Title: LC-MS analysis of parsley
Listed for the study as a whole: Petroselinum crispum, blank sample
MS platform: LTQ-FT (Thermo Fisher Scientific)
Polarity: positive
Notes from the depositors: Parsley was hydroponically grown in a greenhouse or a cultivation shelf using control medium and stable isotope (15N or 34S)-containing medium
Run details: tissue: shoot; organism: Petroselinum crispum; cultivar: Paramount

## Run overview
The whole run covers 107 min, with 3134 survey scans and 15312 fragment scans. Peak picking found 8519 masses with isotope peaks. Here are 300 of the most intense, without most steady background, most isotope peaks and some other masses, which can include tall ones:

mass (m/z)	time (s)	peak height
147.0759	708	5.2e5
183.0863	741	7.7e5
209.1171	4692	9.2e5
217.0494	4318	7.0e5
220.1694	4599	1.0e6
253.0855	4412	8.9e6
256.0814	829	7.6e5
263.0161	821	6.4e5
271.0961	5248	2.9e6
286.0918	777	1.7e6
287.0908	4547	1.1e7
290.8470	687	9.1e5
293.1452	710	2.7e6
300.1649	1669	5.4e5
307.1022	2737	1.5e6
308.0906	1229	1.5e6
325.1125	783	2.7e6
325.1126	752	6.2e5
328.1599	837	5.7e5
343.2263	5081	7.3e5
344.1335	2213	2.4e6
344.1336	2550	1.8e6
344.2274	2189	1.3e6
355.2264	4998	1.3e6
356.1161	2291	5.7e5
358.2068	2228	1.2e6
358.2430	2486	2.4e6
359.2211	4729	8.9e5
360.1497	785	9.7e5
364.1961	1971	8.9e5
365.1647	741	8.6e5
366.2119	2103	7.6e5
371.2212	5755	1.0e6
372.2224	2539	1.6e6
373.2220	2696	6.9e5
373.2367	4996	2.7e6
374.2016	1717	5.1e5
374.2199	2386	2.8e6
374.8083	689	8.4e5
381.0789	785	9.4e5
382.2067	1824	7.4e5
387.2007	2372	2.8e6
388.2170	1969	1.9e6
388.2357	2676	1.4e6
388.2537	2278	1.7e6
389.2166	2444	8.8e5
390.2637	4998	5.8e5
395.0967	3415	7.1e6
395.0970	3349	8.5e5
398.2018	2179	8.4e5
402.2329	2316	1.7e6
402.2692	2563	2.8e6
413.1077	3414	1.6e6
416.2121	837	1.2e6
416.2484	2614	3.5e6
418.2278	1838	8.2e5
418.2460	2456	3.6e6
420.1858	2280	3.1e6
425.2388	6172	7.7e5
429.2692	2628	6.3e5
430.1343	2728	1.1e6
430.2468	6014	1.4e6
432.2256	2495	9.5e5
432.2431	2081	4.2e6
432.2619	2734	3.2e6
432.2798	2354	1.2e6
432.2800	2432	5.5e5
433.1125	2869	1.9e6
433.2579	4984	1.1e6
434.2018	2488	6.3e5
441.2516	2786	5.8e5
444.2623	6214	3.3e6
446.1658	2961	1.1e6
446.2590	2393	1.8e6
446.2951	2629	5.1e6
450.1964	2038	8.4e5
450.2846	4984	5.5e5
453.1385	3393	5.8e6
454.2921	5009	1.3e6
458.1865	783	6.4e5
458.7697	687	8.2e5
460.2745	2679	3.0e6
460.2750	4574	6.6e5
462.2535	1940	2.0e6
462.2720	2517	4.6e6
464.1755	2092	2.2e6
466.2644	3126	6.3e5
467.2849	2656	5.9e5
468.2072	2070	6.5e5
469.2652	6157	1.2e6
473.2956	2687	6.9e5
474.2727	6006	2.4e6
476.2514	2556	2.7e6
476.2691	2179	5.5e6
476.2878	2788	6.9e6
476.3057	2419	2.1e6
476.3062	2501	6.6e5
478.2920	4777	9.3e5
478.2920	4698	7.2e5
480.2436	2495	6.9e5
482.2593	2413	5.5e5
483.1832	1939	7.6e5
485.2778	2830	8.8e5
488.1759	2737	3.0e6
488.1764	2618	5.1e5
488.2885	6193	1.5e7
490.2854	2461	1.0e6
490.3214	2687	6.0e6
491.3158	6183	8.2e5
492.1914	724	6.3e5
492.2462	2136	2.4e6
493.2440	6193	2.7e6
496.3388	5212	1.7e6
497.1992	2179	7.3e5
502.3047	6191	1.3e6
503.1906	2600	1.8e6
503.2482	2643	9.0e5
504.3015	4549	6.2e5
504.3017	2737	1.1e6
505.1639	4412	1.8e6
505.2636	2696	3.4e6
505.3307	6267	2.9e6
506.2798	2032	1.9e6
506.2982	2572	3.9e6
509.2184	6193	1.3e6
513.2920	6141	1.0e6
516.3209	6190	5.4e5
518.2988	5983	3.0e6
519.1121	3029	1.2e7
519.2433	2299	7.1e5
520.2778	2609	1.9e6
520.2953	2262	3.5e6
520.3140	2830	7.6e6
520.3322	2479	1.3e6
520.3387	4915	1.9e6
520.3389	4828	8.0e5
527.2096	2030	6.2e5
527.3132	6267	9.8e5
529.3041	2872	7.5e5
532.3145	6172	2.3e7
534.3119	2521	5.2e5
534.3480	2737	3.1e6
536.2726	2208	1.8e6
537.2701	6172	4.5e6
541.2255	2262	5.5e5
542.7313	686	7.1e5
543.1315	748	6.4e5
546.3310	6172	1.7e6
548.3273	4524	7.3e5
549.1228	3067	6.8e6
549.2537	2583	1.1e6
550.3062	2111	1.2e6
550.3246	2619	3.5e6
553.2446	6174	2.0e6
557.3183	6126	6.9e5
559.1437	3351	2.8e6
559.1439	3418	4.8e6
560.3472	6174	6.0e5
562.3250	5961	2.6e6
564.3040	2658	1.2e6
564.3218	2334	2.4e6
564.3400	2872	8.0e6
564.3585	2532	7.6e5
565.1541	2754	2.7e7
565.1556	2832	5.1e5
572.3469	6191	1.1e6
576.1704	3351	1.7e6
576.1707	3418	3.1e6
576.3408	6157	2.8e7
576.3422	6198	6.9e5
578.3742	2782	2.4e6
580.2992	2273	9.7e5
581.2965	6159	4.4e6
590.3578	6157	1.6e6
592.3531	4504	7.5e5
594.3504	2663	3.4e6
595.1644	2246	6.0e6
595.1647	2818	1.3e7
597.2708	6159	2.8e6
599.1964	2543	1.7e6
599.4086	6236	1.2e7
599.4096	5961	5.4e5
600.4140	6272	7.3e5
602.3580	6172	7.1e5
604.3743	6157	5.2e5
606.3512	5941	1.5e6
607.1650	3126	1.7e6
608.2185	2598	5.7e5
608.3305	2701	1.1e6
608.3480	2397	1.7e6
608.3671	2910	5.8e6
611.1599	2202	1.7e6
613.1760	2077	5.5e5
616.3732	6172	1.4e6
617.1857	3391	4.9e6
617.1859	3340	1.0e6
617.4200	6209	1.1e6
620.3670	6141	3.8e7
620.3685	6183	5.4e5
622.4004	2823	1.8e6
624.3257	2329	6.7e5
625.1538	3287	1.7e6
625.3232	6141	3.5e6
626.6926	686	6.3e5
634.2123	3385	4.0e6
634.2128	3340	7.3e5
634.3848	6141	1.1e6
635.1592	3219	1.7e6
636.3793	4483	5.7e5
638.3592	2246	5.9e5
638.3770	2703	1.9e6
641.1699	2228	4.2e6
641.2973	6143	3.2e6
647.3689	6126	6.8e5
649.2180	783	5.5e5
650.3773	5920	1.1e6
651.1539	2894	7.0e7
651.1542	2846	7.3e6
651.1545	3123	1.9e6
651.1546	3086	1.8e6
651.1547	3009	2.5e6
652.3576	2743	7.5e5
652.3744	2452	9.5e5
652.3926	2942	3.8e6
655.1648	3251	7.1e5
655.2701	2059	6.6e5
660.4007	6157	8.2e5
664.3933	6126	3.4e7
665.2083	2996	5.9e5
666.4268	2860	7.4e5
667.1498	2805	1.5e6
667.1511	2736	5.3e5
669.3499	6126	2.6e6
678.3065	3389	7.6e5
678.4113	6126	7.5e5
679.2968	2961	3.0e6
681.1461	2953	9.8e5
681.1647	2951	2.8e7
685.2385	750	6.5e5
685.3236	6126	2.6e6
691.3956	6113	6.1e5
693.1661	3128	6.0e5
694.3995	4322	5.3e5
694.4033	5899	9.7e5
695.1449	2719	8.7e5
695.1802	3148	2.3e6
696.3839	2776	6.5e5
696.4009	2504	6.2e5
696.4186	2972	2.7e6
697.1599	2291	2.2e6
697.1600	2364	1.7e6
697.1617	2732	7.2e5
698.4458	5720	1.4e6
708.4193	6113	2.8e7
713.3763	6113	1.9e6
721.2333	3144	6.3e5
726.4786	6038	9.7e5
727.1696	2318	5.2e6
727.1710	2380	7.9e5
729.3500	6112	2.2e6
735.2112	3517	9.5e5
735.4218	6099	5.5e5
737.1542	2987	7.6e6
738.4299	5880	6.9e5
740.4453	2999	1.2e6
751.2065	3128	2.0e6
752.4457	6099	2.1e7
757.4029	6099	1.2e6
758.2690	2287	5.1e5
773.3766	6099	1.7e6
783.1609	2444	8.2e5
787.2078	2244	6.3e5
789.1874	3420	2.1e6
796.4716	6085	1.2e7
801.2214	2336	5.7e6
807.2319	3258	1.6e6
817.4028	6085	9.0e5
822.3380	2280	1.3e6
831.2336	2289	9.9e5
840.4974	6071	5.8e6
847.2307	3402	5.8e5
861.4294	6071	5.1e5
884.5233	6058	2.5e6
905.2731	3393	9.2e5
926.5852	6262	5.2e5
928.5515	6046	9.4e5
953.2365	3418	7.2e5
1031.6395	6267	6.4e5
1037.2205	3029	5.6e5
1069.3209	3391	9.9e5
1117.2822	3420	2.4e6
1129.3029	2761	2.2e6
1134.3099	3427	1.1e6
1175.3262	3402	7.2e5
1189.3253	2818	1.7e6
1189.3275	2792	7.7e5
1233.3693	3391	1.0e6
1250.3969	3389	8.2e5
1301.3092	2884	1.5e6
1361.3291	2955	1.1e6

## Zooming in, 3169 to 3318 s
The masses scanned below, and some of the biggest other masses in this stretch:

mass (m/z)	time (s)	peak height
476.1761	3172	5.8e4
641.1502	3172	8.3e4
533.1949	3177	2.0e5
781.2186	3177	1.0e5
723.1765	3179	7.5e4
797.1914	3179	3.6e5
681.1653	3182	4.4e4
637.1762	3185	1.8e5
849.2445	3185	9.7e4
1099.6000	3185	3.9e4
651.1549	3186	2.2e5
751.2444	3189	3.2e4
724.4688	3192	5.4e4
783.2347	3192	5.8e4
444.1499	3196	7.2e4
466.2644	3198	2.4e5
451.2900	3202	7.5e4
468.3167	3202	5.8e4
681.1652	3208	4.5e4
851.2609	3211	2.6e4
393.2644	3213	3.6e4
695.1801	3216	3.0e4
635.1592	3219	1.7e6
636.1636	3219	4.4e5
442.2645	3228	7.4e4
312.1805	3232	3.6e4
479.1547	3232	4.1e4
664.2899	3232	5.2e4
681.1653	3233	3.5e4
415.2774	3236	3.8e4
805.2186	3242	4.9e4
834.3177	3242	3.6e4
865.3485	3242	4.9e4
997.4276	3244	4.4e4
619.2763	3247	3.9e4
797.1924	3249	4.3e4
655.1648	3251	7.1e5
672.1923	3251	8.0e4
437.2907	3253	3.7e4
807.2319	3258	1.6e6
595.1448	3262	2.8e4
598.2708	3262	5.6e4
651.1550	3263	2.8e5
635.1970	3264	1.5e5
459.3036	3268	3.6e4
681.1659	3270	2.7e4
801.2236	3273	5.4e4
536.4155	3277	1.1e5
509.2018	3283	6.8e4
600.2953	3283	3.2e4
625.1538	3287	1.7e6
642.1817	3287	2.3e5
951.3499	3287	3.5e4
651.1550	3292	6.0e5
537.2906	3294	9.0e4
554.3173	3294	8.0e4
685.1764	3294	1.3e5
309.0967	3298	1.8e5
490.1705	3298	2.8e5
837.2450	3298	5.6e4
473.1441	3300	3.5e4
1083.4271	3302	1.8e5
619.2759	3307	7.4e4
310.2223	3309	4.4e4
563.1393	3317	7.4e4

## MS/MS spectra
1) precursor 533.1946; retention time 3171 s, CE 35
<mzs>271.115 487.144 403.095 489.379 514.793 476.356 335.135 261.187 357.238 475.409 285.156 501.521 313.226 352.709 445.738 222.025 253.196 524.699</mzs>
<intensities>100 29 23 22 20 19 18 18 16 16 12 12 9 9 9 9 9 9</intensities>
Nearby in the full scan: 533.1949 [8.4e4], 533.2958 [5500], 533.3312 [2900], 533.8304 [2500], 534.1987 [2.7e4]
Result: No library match. Candidate ion formulas, none certain: C26H33N2O8S+, score 0.11.

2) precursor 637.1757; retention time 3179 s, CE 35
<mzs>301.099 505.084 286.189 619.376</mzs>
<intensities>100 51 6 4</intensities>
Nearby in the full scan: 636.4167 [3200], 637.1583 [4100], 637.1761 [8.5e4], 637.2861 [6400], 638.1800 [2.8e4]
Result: Best ion formula, uncertain: C29H33O16+. A better scan would help confirm this.

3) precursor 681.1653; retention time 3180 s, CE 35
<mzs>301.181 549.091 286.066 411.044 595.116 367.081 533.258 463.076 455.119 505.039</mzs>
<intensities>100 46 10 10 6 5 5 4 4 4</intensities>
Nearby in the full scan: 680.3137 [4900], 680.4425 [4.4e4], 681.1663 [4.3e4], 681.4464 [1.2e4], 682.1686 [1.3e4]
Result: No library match. Candidate ion formulas, none certain: C24H34N4O17P+, score 0.09. The spectrum may be mixed.

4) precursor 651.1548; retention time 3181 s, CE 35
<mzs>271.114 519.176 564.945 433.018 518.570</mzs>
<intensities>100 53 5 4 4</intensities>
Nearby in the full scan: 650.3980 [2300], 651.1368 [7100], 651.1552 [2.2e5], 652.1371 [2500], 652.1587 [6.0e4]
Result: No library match. Candidate ion formulas, none certain: C23H32N4O16P+, score 0.10.

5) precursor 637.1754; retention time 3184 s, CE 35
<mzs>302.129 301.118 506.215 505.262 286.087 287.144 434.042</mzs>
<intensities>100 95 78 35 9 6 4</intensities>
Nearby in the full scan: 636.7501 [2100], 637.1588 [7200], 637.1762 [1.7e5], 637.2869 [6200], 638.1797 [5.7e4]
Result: Best ion formula, uncertain: C29H33O16+. A better scan would help confirm this. Much of the strong signal is not assigned to this ion.

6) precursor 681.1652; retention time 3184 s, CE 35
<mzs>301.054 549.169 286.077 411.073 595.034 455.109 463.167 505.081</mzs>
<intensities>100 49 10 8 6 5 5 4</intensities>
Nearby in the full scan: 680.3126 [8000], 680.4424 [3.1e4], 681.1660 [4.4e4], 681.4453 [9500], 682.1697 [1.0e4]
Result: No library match. Candidate ion formulas, none certain: C22H39N2O18P2+, score 0.26; C24H34N4O17P+, score 0.11. The spectrum may be mixed.

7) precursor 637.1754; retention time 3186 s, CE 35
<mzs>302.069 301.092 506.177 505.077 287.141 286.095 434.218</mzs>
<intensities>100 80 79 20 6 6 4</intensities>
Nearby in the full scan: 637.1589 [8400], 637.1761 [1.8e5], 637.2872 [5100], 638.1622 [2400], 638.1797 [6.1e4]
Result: Best ion formula, uncertain: C29H33O16+. A better scan would help confirm this.
Peaks: 301.092: C13H17O8+ | 505.077: C26H17O11+ | 506.177: C25H30O11+•

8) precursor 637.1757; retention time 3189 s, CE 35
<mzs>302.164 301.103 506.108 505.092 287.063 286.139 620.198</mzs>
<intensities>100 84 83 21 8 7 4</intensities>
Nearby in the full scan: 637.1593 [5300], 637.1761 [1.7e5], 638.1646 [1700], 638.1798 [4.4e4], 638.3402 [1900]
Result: Best ion formula, uncertain: C29H33O16+. A better scan would help confirm this.

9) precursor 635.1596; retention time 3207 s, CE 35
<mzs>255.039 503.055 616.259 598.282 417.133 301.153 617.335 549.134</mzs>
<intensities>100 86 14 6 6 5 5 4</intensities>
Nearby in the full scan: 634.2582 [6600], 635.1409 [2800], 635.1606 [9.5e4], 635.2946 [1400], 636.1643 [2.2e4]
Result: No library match. Candidate ion formulas, none certain: C21H37N2O16P2+, score 0.27; C23H32N4O15P+, score 0.16.

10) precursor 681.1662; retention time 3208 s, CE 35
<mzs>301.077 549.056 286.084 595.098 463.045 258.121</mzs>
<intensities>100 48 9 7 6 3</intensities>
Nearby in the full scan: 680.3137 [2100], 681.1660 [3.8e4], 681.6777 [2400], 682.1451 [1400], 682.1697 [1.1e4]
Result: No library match. Candidate ion formulas, none certain: C22H39N2O18P2+, score 0.40.

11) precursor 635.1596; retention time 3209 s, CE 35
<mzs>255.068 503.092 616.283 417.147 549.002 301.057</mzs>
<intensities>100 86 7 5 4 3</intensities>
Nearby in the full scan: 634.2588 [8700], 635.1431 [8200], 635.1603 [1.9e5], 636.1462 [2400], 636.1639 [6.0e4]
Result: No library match. Candidate ion formulas, none certain: C23H32N4O15P+, score 0.17.

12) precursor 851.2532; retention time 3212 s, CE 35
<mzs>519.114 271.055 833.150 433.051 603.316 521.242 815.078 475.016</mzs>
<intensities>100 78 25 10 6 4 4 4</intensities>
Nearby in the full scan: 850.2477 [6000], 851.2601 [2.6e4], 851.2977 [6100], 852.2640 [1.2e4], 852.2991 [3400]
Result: Best ion formula, uncertain: C44H44NaO16+. A better scan would help confirm this.
Peaks: 475.016: C20H11O14+ | 519.114: C24H23O13+

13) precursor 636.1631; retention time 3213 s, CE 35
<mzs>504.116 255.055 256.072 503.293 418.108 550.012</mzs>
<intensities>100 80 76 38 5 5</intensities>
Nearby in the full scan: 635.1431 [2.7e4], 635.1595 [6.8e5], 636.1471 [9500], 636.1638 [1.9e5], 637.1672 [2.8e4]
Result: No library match. Candidate ion formulas, none certain: C20H35N3O18P+, score 0.31.

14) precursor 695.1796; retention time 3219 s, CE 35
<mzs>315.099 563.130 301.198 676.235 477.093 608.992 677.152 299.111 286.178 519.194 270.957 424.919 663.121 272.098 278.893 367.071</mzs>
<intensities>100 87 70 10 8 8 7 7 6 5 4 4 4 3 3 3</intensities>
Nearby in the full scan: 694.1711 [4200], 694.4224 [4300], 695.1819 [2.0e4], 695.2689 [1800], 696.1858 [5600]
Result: Best ion formula, uncertain: C29H36NaO18+.

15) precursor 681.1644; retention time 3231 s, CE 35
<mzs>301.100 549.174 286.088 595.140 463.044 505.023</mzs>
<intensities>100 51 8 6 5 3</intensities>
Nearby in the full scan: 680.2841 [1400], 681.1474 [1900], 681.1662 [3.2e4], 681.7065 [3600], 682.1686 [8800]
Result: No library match. Candidate ion formulas, none certain: C24H34N4O17P+, score 0.16.

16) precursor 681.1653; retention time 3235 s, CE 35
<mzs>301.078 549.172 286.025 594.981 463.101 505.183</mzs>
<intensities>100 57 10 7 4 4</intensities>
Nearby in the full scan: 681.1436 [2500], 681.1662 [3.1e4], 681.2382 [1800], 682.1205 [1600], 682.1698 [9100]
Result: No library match. Candidate ion formulas, none certain: C24H34N4O17P+, score 0.14.

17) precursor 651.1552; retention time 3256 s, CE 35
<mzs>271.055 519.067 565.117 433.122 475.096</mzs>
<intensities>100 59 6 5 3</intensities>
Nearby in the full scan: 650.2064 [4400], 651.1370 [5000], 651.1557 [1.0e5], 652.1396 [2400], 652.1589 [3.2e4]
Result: Best ion formula, uncertain: C29H31O17+.
Peaks: 565.117: C25H25O15+ (loss of C4H6O2)
Structure candidates for C29H30O17 [M+H]+, most likely first: Malonylapiin, O=C(O)CC(=O)OCC1OC(Oc2cc(O)c3c(=O)cc(-c4ccc(O)cc4)oc3c2)C(OC2OCC(O)(CO)C2O)C(O)C1O (0.13) | Apigenin 7-O-(6''-malonyl-apiosyl-glucoside), O=C(O)CC(=O)OCC1OC(OCC2OC(Oc3cc(O)c4c(=O)cc(-c5ccc(O)cc5)oc4c3)C(O)C(O)C2O)C(O)C1O (0.03) | other (0.84)

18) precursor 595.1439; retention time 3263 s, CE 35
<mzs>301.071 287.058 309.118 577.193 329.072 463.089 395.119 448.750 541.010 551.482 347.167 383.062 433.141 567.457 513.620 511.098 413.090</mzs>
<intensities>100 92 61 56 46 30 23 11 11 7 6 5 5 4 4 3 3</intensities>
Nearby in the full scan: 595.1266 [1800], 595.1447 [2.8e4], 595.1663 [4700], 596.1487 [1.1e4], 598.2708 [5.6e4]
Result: Best ion formula, uncertain: C30H27O13+.

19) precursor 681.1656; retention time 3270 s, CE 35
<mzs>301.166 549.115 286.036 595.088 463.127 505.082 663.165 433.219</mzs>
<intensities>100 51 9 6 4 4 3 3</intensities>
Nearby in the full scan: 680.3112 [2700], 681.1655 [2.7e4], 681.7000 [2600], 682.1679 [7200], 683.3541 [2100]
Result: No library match. Candidate ion formulas, none certain: C22H39N2O18P2+, score 0.40.

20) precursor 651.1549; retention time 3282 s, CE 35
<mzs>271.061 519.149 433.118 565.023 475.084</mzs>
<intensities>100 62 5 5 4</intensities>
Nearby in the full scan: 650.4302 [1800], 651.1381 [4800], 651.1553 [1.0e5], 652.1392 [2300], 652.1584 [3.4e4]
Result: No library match. Candidate ion formulas, none certain: C27H32NaO17+, score 0.14.

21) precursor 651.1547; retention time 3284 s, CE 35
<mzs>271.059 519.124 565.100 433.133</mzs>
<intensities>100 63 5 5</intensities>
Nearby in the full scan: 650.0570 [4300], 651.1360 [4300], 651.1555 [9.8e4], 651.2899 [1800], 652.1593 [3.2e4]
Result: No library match. Candidate ion formulas, none certain: C40H25F2N2O3S+, score 0.23.

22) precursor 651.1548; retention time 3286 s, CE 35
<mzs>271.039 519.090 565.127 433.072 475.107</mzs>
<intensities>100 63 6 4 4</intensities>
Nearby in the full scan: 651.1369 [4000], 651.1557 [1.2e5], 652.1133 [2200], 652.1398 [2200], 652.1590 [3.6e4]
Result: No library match. Candidate ion formulas, none certain: C21H37N2O17P2+, score 0.15; C23H32N4O16P+, score 0.12.

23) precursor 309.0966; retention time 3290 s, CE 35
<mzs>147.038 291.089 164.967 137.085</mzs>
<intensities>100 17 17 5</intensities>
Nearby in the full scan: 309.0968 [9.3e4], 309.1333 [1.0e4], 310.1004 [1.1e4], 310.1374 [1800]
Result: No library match. Candidate ion formulas, none certain: C16H16ClF2N2+, score 0.22.

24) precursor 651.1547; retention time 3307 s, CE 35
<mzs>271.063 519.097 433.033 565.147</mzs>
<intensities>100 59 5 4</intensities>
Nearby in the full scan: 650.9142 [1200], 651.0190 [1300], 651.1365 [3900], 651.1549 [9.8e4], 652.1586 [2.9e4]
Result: Composition C29H31O17+; not identified further. A better scan would help confirm this.

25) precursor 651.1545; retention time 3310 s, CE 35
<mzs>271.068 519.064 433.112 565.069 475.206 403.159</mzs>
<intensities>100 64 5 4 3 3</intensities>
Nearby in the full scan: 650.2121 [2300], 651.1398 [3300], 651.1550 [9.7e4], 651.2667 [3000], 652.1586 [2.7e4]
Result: Composition C29H31O17+; not identified further. A better scan would help confirm this.

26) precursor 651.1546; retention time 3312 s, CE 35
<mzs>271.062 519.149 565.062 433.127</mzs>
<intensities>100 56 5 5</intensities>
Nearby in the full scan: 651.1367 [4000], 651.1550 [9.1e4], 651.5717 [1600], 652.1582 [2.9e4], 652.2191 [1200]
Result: Composition C29H31O17+; not identified further. A better scan would help confirm this.

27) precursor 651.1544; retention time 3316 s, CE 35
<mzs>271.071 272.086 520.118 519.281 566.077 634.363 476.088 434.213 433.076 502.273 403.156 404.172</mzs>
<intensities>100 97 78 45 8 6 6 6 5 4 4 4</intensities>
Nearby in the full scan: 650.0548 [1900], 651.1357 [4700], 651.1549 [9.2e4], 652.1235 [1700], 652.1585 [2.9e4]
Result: Composition C29H31O17+; not identified further. A better scan would help confirm this. Much of the strong signal is not assigned to this ion.

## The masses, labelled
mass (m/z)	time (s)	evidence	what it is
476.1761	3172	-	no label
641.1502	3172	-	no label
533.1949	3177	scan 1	no label
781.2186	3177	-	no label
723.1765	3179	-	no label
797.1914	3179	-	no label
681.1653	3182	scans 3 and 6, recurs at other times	no label (perhaps background, or a peak's tail)
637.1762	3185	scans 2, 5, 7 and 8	tentatively C29H33O16+
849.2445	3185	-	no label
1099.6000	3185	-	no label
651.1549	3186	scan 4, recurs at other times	no label (perhaps background, or a peak's tail)
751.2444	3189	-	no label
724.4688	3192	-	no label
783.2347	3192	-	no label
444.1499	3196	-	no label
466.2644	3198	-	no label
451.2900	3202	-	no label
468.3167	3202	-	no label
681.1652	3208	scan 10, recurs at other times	no label (perhaps background, or a peak's tail)
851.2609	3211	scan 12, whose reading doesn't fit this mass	no label
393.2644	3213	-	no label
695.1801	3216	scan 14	tentatively C29H36NaO18+
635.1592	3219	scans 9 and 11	no label
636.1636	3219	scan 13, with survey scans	probably an isotope peak of 635.1592
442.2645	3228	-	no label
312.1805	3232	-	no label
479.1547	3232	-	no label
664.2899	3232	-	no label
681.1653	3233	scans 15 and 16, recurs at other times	no label (perhaps background, or a peak's tail)
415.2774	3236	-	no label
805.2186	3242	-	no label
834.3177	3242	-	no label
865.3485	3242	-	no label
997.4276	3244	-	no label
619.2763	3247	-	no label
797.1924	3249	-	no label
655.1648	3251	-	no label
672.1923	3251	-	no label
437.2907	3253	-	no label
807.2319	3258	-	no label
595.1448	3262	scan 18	tentatively C30H27O13+
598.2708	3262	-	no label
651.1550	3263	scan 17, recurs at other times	tentatively C29H31O17+ (perhaps background, or a peak's tail)
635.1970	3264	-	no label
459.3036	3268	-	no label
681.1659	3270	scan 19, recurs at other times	no label (perhaps background, or a peak's tail)
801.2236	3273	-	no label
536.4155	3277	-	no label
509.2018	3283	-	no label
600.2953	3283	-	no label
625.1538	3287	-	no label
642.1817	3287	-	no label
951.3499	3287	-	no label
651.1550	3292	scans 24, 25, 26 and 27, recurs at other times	probably C29H31O17+ (perhaps background, or a peak's tail)
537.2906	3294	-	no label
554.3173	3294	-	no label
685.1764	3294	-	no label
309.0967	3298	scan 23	no label
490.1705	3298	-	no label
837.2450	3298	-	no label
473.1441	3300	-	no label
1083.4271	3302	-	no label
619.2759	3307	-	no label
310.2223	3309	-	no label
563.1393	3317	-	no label